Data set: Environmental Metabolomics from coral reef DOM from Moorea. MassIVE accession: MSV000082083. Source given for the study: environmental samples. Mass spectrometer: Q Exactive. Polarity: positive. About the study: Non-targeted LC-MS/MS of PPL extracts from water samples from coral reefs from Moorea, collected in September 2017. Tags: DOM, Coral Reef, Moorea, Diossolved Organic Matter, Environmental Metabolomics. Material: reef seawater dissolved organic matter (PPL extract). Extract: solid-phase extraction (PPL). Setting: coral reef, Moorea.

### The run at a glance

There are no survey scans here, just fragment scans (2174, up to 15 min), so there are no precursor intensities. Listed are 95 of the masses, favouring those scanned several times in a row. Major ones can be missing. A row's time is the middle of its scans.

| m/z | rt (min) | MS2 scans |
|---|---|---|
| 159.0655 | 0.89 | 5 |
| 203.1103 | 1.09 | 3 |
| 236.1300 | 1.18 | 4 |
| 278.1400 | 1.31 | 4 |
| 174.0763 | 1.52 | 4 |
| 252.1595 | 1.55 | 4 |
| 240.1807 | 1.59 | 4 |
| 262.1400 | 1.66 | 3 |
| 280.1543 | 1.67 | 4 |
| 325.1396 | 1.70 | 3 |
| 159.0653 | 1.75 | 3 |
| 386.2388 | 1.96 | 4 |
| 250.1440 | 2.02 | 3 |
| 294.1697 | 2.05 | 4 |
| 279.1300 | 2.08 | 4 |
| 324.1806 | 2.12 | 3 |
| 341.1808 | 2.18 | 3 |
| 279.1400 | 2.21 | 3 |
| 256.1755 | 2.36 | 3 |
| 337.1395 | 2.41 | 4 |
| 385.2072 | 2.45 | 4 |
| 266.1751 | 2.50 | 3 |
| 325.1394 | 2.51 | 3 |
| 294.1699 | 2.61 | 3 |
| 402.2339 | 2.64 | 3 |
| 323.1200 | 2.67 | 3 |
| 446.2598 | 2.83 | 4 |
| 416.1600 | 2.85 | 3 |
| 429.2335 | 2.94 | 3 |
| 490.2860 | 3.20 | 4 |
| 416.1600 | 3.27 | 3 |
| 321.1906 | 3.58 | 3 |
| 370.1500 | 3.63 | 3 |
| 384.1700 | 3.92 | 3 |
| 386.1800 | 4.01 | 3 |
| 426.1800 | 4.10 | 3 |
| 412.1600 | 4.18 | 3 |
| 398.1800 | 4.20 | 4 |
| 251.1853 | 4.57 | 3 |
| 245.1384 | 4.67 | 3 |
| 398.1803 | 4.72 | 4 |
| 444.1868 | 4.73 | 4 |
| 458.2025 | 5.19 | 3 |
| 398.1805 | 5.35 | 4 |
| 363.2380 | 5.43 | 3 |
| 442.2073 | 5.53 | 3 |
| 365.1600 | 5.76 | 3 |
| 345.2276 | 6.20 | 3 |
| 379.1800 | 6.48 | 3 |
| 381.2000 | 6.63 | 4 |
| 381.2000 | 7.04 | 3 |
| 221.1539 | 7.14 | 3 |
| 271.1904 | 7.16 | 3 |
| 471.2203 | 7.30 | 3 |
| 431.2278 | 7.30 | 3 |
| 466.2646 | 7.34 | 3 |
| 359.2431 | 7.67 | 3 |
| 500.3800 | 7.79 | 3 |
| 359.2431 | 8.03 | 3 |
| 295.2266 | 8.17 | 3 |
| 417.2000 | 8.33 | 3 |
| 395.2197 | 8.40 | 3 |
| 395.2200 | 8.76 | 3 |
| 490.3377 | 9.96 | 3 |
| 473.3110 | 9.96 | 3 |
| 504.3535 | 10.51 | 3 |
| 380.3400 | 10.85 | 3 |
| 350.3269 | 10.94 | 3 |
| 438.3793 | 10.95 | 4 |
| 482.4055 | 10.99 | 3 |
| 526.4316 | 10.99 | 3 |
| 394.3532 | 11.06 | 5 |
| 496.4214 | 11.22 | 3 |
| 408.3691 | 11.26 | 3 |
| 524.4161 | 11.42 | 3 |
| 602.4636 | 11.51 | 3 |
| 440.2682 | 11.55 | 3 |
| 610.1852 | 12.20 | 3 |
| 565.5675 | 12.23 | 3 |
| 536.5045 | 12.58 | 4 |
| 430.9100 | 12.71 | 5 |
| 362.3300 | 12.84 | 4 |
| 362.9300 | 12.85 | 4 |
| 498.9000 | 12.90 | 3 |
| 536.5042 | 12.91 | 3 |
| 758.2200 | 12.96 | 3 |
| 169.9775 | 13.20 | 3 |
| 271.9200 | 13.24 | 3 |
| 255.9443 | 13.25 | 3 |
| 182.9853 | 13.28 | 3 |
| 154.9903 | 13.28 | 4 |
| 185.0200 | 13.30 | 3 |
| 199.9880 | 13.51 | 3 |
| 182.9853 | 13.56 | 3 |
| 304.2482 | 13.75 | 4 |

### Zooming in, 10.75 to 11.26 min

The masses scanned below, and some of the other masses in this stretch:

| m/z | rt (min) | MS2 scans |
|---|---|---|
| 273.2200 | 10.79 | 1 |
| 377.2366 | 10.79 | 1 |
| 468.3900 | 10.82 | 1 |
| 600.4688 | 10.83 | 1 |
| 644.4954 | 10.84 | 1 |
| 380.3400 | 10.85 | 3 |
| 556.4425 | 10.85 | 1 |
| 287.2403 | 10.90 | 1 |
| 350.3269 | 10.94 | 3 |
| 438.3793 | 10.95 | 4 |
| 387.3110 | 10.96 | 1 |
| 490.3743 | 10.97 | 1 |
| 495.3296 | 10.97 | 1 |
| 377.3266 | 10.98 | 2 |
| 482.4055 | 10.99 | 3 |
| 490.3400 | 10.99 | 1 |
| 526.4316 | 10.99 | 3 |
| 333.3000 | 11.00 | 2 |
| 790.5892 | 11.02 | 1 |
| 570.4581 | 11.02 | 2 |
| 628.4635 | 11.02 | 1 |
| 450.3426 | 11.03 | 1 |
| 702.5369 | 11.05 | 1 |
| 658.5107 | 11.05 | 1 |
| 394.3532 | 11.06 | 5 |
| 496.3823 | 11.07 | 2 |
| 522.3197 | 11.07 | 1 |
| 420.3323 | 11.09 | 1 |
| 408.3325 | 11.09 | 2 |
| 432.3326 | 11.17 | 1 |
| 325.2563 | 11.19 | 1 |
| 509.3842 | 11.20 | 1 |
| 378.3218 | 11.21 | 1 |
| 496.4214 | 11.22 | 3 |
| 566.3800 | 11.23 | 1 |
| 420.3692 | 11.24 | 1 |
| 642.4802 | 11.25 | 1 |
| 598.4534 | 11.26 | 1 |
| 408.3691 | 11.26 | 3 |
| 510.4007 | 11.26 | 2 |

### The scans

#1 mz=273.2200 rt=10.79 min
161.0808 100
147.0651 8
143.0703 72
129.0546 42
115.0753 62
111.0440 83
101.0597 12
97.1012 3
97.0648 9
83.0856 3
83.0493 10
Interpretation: Low-mass fragments fit 97.0648 C6H9O+, 83.0493 C5H7O+. Formula: undetermined. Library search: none.

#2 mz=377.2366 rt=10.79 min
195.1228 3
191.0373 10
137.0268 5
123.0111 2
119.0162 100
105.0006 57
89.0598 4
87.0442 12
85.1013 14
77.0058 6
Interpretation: Ion C19H37O5S+, likely [M+H]+ of C19H36O5S; structure open.
Peaks: m/z 191.0373 C7H11O4S+; m/z 137.0268 C4H9O3S+; m/z 119.0162 C4H7O2S+; m/z 105.0006 C3H5O2S+; m/z 87.0442 C4H7O2+; m/z 85.1013 C6H13+; m/z 77.0058 C2H5OS+

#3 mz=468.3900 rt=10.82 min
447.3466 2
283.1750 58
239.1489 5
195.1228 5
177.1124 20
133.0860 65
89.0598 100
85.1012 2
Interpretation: Ion C24H54NO7+, likely [M+NH4]+ of C24H50O7; structure open.
Peaks: m/z 283.1750 C12H27O7+; m/z 239.1489 C10H23O6+; m/z 195.1228 C8H19O5+
Ranked candidates for C24H50O7 [M+NH4]+: 0.38 Hexaethylene glycol monododecyl ether, CCCCCCCCCCCCOCCOCCOCCOCCOCCOCCO; 0.05 CCCCCCCCCCC(C)OCCOCCOCCOCCOCCOCCO (in silico); 0.57 something else

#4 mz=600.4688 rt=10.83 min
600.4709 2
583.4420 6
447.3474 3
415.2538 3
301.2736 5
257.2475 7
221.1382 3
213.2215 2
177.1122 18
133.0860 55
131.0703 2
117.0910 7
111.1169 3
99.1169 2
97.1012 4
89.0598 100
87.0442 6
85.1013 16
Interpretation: Tentatively CCCCCCCCCCOCC(C)OCC(C)OCCOCCOCCOCCOCCOCCOCCO or a related isomer (C30H62O10, [M+NH4]+). Likely class: Organooxygen compounds.
Peaks: m/z 600.4709 C30H66NO10+ precursor; m/z 583.4420 C30H63O10+; m/z 301.2736 C18H37O3+; m/z 257.2475 C16H33O2+; m/z 177.1122 C8H17O4+; m/z 133.0860 C6H13O3+; m/z 117.0910 C6H13O2+; m/z 97.1012 C7H13+; m/z 89.0598 C4H9O2+; m/z 87.0442 C4H7O2+; m/z 85.1013 C6H13+

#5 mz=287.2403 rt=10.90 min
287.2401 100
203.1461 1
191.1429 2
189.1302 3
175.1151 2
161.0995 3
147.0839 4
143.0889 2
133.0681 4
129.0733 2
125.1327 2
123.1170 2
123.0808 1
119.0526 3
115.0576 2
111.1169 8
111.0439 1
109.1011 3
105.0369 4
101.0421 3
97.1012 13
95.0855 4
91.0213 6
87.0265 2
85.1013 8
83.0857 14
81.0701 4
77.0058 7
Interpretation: Ion C17H35OS+, likely [M+H]+ of C17H34OS; structure open.
Peaks: m/z 287.2401 C17H35OS+ precursor; m/z 203.1461 C11H23OS+; m/z 189.1302 C10H21OS+; m/z 175.1151 C9H19OS+; m/z 161.0995 C8H17OS+; m/z 147.0839 C7H15OS+; m/z 143.0889 C8H15S+; m/z 133.0681 C6H13OS+; m/z 129.0733 C7H13S+; m/z 125.1327 C9H17+; m/z 123.1170 C9H15+; m/z 119.0526 C5H11OS+; m/z 115.0576 C6H11S+; m/z 111.1169 C8H15+; m/z 109.1011 C8H13+; m/z 105.0369 C4H9OS+; m/z 101.0421 C5H9S+; m/z 97.1012 C7H13+; m/z 95.0855 C7H11+; m/z 91.0213 C3H7OS+; m/z 87.0265 C4H7S+; m/z 85.1013 C6H13+; m/z 83.0857 C6H11+; m/z 81.0701 C6H9+; m/z 77.0058 C2H5OS+

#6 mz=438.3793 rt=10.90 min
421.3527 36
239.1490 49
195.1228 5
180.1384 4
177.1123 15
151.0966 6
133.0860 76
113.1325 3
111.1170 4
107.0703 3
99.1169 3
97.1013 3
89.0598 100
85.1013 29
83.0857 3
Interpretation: Ion C23H52NO6+, likely [M+NH4]+ of C23H48O6; structure open.
Peaks: m/z 421.3527 C23H49O6+; m/z 239.1490 C10H23O6+; m/z 195.1228 C8H19O5+; m/z 180.1384 C11H18NO+; m/z 151.0966 C6H15O4+; m/z 85.1013 C6H13+

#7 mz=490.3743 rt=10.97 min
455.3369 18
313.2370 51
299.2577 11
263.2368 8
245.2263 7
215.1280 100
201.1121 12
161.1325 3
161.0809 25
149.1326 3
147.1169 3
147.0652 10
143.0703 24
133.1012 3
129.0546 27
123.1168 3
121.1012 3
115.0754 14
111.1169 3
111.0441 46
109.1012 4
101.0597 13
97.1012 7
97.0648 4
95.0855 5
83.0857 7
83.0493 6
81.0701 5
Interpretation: Ion C26H52NO7+, likely [M+NH4]+ of C26H48O7; structure open.
Peaks: m/z 455.3369 C26H47O6+; m/z 313.2370 C18H33O4+; m/z 299.2577 C18H35O3+; m/z 263.2368 C18H31O+; m/z 245.2263 C18H29+; m/z 215.1280 C11H19O4+; m/z 201.1121 C10H17O4+; m/z 161.0809 C7H13O4+; m/z 147.0652 C6H11O4+; m/z 143.0703 C7H11O3+; m/z 129.0546 C6H9O3+; m/z 115.0754 C6H11O2+; m/z 111.0441 C6H7O2+; m/z 109.1012 C8H13+; m/z 101.0597 C5H9O2+; m/z 97.1012 C7H13+; m/z 97.0648 C6H9O+; m/z 95.0855 C7H11+; m/z 83.0857 C6H11+; m/z 83.0493 C5H7O+; m/z 81.0701 C6H9+

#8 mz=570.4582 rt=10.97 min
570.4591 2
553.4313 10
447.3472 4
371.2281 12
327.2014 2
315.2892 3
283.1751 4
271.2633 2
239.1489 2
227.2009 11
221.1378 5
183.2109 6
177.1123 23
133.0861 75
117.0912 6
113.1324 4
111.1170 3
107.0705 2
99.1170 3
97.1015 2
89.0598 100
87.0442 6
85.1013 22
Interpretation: Level 3: related to the [M+NH4]+ ion of Polidocanol, CCCCCCCCCCCCOCCOCCOCCOCCOCCOCCOCCOCCOCCO, with -CH2O (-30.0106 Da). Formula C29H60O9, [M+NH4]+. The scaffold is a hypothesis.
Peaks: m/z 570.4591 C29H64NO9+ precursor; m/z 553.4313 C29H61O9+; m/z 371.2281 C16H35O9+; m/z 327.2014 C14H31O8+; m/z 283.1751 C12H27O7+; m/z 271.2633 C17H35O2+; m/z 239.1489 C10H23O6+; m/z 221.1378 C10H21O5+; m/z 183.2109 C13H27+; m/z 177.1123 C8H17O4+; m/z 133.0861 C6H13O3+; m/z 117.0912 C6H13O2+; m/z 113.1324 C8H17+; m/z 111.1170 C8H15+; m/z 107.0705 C4H11O3+; m/z 99.1170 C7H15+; m/z 97.1015 C7H13+; m/z 89.0598 C4H9O2+; m/z 87.0442 C4H7O2+; m/z 85.1013 C6H13+

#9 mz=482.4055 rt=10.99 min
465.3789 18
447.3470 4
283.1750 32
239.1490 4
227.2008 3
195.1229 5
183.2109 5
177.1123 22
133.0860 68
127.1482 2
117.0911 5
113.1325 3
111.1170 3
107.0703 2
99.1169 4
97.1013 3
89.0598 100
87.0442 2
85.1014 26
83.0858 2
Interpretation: Ion C25H56NO7+, likely [M+NH4]+ of C25H52O7; structure open.
Peaks: m/z 465.3789 C25H53O7+; m/z 283.1750 C12H27O7+; m/z 239.1490 C10H23O6+; m/z 195.1229 C8H19O5+; m/z 183.2109 C13H27+; m/z 117.0911 C6H13O2+; m/z 85.1014 C6H13+

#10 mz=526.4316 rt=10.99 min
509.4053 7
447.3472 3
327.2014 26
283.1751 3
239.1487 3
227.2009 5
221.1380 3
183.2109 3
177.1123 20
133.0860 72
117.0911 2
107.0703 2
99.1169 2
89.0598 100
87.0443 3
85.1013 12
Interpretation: Ion C27H60NO8+, likely [M+NH4]+ of C27H56O8; structure open. Likely class: Organooxygen compounds.
Peaks: m/z 509.4053 C27H57O8+; m/z 327.2014 C14H31O8+; m/z 227.2009 C14H27O2+; m/z 85.1013 C6H13+
Ranked candidates for C27H56O8 [M+NH4]+: 0.19 CCCCCCCCCCCCCOCCOCCOCCOCCOCCOCCOCCO; 0.10 CCCCCCCCCCCC(C)OCCOCCOCCOCCOCCOCCOCCO (in silico); 0.71 something else

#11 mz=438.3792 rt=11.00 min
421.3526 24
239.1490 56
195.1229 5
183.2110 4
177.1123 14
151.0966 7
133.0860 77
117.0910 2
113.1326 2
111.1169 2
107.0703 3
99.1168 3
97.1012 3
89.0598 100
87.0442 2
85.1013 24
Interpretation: Ion C23H52NO6+, likely [M+NH4]+ of C23H48O6; structure open. Likely class: Organooxygen compounds.
Peaks: m/z 421.3526 C23H49O6+; m/z 239.1490 C10H23O6+; m/z 195.1229 C8H19O5+; m/z 151.0966 C6H15O4+; m/z 85.1013 C6H13+

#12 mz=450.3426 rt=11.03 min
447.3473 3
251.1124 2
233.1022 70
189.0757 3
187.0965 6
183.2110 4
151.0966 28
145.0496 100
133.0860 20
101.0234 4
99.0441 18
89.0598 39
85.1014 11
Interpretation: Ion C23H48NO7+, likely [M+NH4]+ of C23H44O7; structure open.
Peaks: m/z 233.1022 C10H17O6+; m/z 187.0965 C9H15O4+; m/z 183.2110 C13H27+; m/z 151.0966 C6H15O4+; m/z 145.0496 C6H9O4+; m/z 133.0860 C6H13O3+; m/z 101.0234 C4H5O3+; m/z 99.0441 C5H7O2+; m/z 89.0598 C4H9O2+; m/z 85.1014 C6H13+
Ranked candidates for C23H44O7 [M+NH4]+: 0.21 CCCCCCCCCCCCCOCCOCCOCCOC(=O)CCC(=O)O (in silico); 0.79 something else

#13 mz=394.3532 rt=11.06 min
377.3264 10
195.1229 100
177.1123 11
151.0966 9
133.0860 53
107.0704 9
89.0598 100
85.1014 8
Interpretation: Ion C21H48NO5+, likely [M+NH4]+ of C21H44O5; structure open.
Peaks: m/z 377.3264 C21H45O5+; m/z 195.1229 C8H19O5+; m/z 151.0966 C6H15O4+; m/z 107.0704 C4H11O3+; m/z 85.1014 C6H13+
Ranked candidates for C21H44O5 [M+NH4]+: 0.13 2-[2-[2-(2-tridecoxyethoxy)ethoxy]ethoxy]ethanol, CCCCCCCCCCCCCOCCOCCOCCOCCO; 0.06 2-[2-[2-(2-tridecan-7-yloxyethoxy)ethoxy]ethoxy]ethanol, CCCCCCC(CCCCCC)OCCOCCOCCOCCO; 0.04 CCCCCCCCCCCC(C)OCCOCCOCCOCCO (in silico); 0.77 something else

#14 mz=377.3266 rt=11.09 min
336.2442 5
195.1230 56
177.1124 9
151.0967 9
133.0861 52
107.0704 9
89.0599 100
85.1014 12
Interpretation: Elutes with scan 13, and together they fit one molecule, C21H44O5, as [M+NH4]+ there and [M+H]+ here. So this ion is probably C21H45O5+.
Peaks: m/z 195.1230 C8H19O5+; m/z 151.0967 C6H15O4+; m/z 107.0704 C4H11O3+; m/z 85.1014 C6H13+
Ranked candidates for C21H44O5 [M+H]+: 0.43 2-[2-[2-(2-tridecoxyethoxy)ethoxy]ethoxy]ethanol, CCCCCCCCCCCCCOCCOCCOCCOCCO; 0.05 2-[2-[2-[2-(11-methyldodecoxy)ethoxy]ethoxy]ethoxy]ethanol, CC(C)CCCCCCCCCCOCCOCCOCCOCCO; 0.52 something else

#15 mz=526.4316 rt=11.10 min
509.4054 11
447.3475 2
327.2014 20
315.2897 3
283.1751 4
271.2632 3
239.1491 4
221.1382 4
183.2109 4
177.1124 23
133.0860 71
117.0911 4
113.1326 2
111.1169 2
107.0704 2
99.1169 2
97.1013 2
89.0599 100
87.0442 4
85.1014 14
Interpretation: Ion C27H60NO8+, likely [M+NH4]+ of C27H56O8; structure open.
Peaks: m/z 509.4054 C27H57O8+; m/z 327.2014 C14H31O8+; m/z 239.1491 C10H23O6+; m/z 85.1014 C6H13+
Ranked candidates for C27H56O8 [M+NH4]+: 0.19 CCCCCCCCCCCCCOCCOCCOCCOCCOCCOCCOCCO; 0.10 CCCCCCCCCCCC(C)OCCOCCOCCOCCOCCOCCOCCO (in silico); 0.71 something else

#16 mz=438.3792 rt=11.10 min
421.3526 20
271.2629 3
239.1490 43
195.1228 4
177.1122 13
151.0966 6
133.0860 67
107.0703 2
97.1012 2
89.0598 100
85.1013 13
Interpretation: Ion C23H52NO6+, likely [M+NH4]+ of C23H48O6; structure open.
Peaks: m/z 421.3526 C23H49O6+; m/z 239.1490 C10H23O6+; m/z 195.1228 C8H19O5+; m/z 151.0966 C6H15O4+; m/z 85.1013 C6H13+

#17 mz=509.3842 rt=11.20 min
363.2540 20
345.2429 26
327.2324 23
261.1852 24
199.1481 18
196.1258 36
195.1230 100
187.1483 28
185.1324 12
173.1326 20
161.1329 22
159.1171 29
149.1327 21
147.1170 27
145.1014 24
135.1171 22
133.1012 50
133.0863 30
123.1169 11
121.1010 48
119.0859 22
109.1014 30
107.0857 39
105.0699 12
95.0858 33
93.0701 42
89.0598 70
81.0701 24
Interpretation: Ion C30H53O6+, likely [M+H]+ of C30H52O6; structure open.
Peaks: m/z 363.2540 C22H35O4+; m/z 261.1852 C17H25O2+; m/z 199.1481 C15H19+; m/z 195.1230 C8H19O5+; m/z 187.1483 C14H19+; m/z 185.1324 C14H17+; m/z 173.1326 C13H17+; m/z 161.1329 C12H17+; m/z 159.1171 C12H15+; m/z 149.1327 C11H17+; m/z 147.1170 C11H15+; m/z 145.1014 C11H13+; m/z 135.1171 C10H15+; m/z 133.1012 C10H13+; m/z 123.1169 C9H15+; m/z 121.1010 C9H13+; m/z 119.0859 C9H11+; m/z 109.1014 C8H13+; m/z 107.0857 C8H11+; m/z 105.0699 C8H9+; m/z 95.0858 C7H11+; m/z 93.0701 C7H9+; m/z 81.0701 C6H9+

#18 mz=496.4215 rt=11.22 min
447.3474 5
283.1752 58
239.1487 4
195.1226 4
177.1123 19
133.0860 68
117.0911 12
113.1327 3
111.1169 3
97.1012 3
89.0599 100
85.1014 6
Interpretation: Ion C26H58NO7+, likely [M+NH4]+ of C26H54O7; structure open.
Peaks: m/z 283.1752 C12H27O7+; m/z 239.1487 C10H23O6+; m/z 195.1226 C8H19O5+; m/z 117.0911 C6H13O2+; m/z 85.1014 C6H13+

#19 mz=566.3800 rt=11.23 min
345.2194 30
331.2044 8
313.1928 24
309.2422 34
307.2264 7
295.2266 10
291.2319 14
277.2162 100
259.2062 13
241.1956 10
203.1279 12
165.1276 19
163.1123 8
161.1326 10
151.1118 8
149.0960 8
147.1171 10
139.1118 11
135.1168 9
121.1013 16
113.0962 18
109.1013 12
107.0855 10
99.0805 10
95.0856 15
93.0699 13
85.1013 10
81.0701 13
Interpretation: Low-mass fragments fit 165.1276 C11H17O+, 163.1123 C11H15O+, 161.1326 C12H17+, 151.1118 C10H15O+, 149.0960 C10H13O+, 147.1171 C11H15+, 139.1118 C9H15O+, 135.1168 C10H15+, 121.1013 C9H13+, 113.0962 C7H13O+, 109.1013 C8H13+, 107.0855 C8H11+, 99.0805 C6H11O+, 95.0856 C7H11+, 93.0699 C7H9+, 85.1013 C6H13+, 81.0701 C6H9+. Formula: undetermined. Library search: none.

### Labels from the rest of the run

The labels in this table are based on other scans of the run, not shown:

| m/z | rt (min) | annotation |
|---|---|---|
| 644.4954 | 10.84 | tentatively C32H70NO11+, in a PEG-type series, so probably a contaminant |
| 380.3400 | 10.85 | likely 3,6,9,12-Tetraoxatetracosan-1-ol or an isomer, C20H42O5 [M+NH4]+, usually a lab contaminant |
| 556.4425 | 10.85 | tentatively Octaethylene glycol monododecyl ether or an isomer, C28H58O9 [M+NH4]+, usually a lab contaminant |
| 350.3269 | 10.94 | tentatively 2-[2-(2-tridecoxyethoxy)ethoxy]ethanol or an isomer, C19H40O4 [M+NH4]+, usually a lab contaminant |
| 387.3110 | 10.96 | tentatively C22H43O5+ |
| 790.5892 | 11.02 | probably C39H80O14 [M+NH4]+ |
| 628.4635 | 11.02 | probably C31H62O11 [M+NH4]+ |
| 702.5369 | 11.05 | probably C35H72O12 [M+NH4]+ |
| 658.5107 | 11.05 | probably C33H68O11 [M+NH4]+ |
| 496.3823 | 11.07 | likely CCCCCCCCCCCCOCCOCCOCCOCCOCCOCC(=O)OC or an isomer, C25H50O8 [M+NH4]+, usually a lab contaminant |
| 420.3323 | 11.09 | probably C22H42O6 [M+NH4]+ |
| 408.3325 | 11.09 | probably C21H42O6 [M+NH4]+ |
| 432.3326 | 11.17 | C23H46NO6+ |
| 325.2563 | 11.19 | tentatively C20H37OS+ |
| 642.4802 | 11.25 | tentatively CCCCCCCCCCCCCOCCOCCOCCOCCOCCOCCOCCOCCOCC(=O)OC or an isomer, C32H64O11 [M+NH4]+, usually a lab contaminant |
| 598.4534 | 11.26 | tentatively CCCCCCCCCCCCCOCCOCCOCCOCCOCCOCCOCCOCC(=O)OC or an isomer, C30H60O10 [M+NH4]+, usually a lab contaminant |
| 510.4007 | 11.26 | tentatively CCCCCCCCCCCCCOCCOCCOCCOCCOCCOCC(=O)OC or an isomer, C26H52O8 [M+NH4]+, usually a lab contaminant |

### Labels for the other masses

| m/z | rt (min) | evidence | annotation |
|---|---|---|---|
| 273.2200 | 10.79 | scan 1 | unassigned |
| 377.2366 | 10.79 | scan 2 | probably C19H36O5S [M+H]+ |
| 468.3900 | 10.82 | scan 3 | probably C24H50O7 [M+NH4]+, in a PEG-type series, so probably a contaminant |
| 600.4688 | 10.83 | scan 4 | tentatively CCCCCCCCCCOCC(C)OCC(C)OCCOCCOCCOCCOCCOCCOCCO or an isomer, C30H62O10 [M+NH4]+, usually a lab contaminant |
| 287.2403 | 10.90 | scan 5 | probably C17H34OS [M+H]+ |
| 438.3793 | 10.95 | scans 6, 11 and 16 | probably C23H48O6 [M+NH4]+, in a PEG-type series, so probably a contaminant |
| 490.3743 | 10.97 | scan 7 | probably C26H48O7 [M+NH4]+ |
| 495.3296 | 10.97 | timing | probably [M+Na]+ of the molecule that gives 490.3743 (C26H48O7) |
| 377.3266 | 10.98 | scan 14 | probably C21H44O5 [M+H]+ |
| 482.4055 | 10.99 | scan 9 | probably C25H52O7 [M+NH4]+, in a PEG-type series, so probably a contaminant |
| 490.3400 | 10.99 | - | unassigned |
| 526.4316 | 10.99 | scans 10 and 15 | probably C27H56O8 [M+NH4]+, in a PEG-type series, so probably a contaminant |
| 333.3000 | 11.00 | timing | probably [M+H]+ of the molecule that gives 350.3269 (tentatively 2-[2-(2-tridecoxyethoxy)ethoxy]ethanol or an isomer), usually a lab contaminant |
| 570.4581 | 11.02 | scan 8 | probably C29H60O9 [M+NH4]+, in a PEG-type series, so probably a contaminant |
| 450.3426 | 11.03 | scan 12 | probably C23H44O7 [M+NH4]+ |
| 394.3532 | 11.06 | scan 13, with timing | probably [M+NH4]+ of the molecule that gives 377.3266 (C21H44O5) |
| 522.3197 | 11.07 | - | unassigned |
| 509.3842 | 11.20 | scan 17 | probably C30H52O6 [M+H]+ |
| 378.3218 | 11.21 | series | probably an ethoxylated polymer, in a series with steps of C2H4O |
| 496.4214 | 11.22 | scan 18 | probably C26H54O7 [M+NH4]+, in a PEG-type series, so probably a contaminant |
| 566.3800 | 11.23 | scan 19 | unassigned |
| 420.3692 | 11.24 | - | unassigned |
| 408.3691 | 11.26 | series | probably an ethoxylated polymer, in a series with steps of C2H4O |

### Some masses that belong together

- At 10.94 min, 2 masses probably come from one molecule, tentatively 2-[2-(2-tridecoxyethoxy)ethoxy]ethanol or an isomer (C19H40O4), usually a lab contaminant: 350.3269 [M+NH4]+ and 333.3000 [M+H]+.
- At 10.97 min, 2 masses probably come from one molecule, C26H48O7: 490.3743 [M+NH4]+ and 495.3296 [M+Na]+.
- At 10.98 min, 2 masses probably come from one molecule, C21H44O5: 377.3266 [M+H]+ and 394.3532 [M+NH4]+.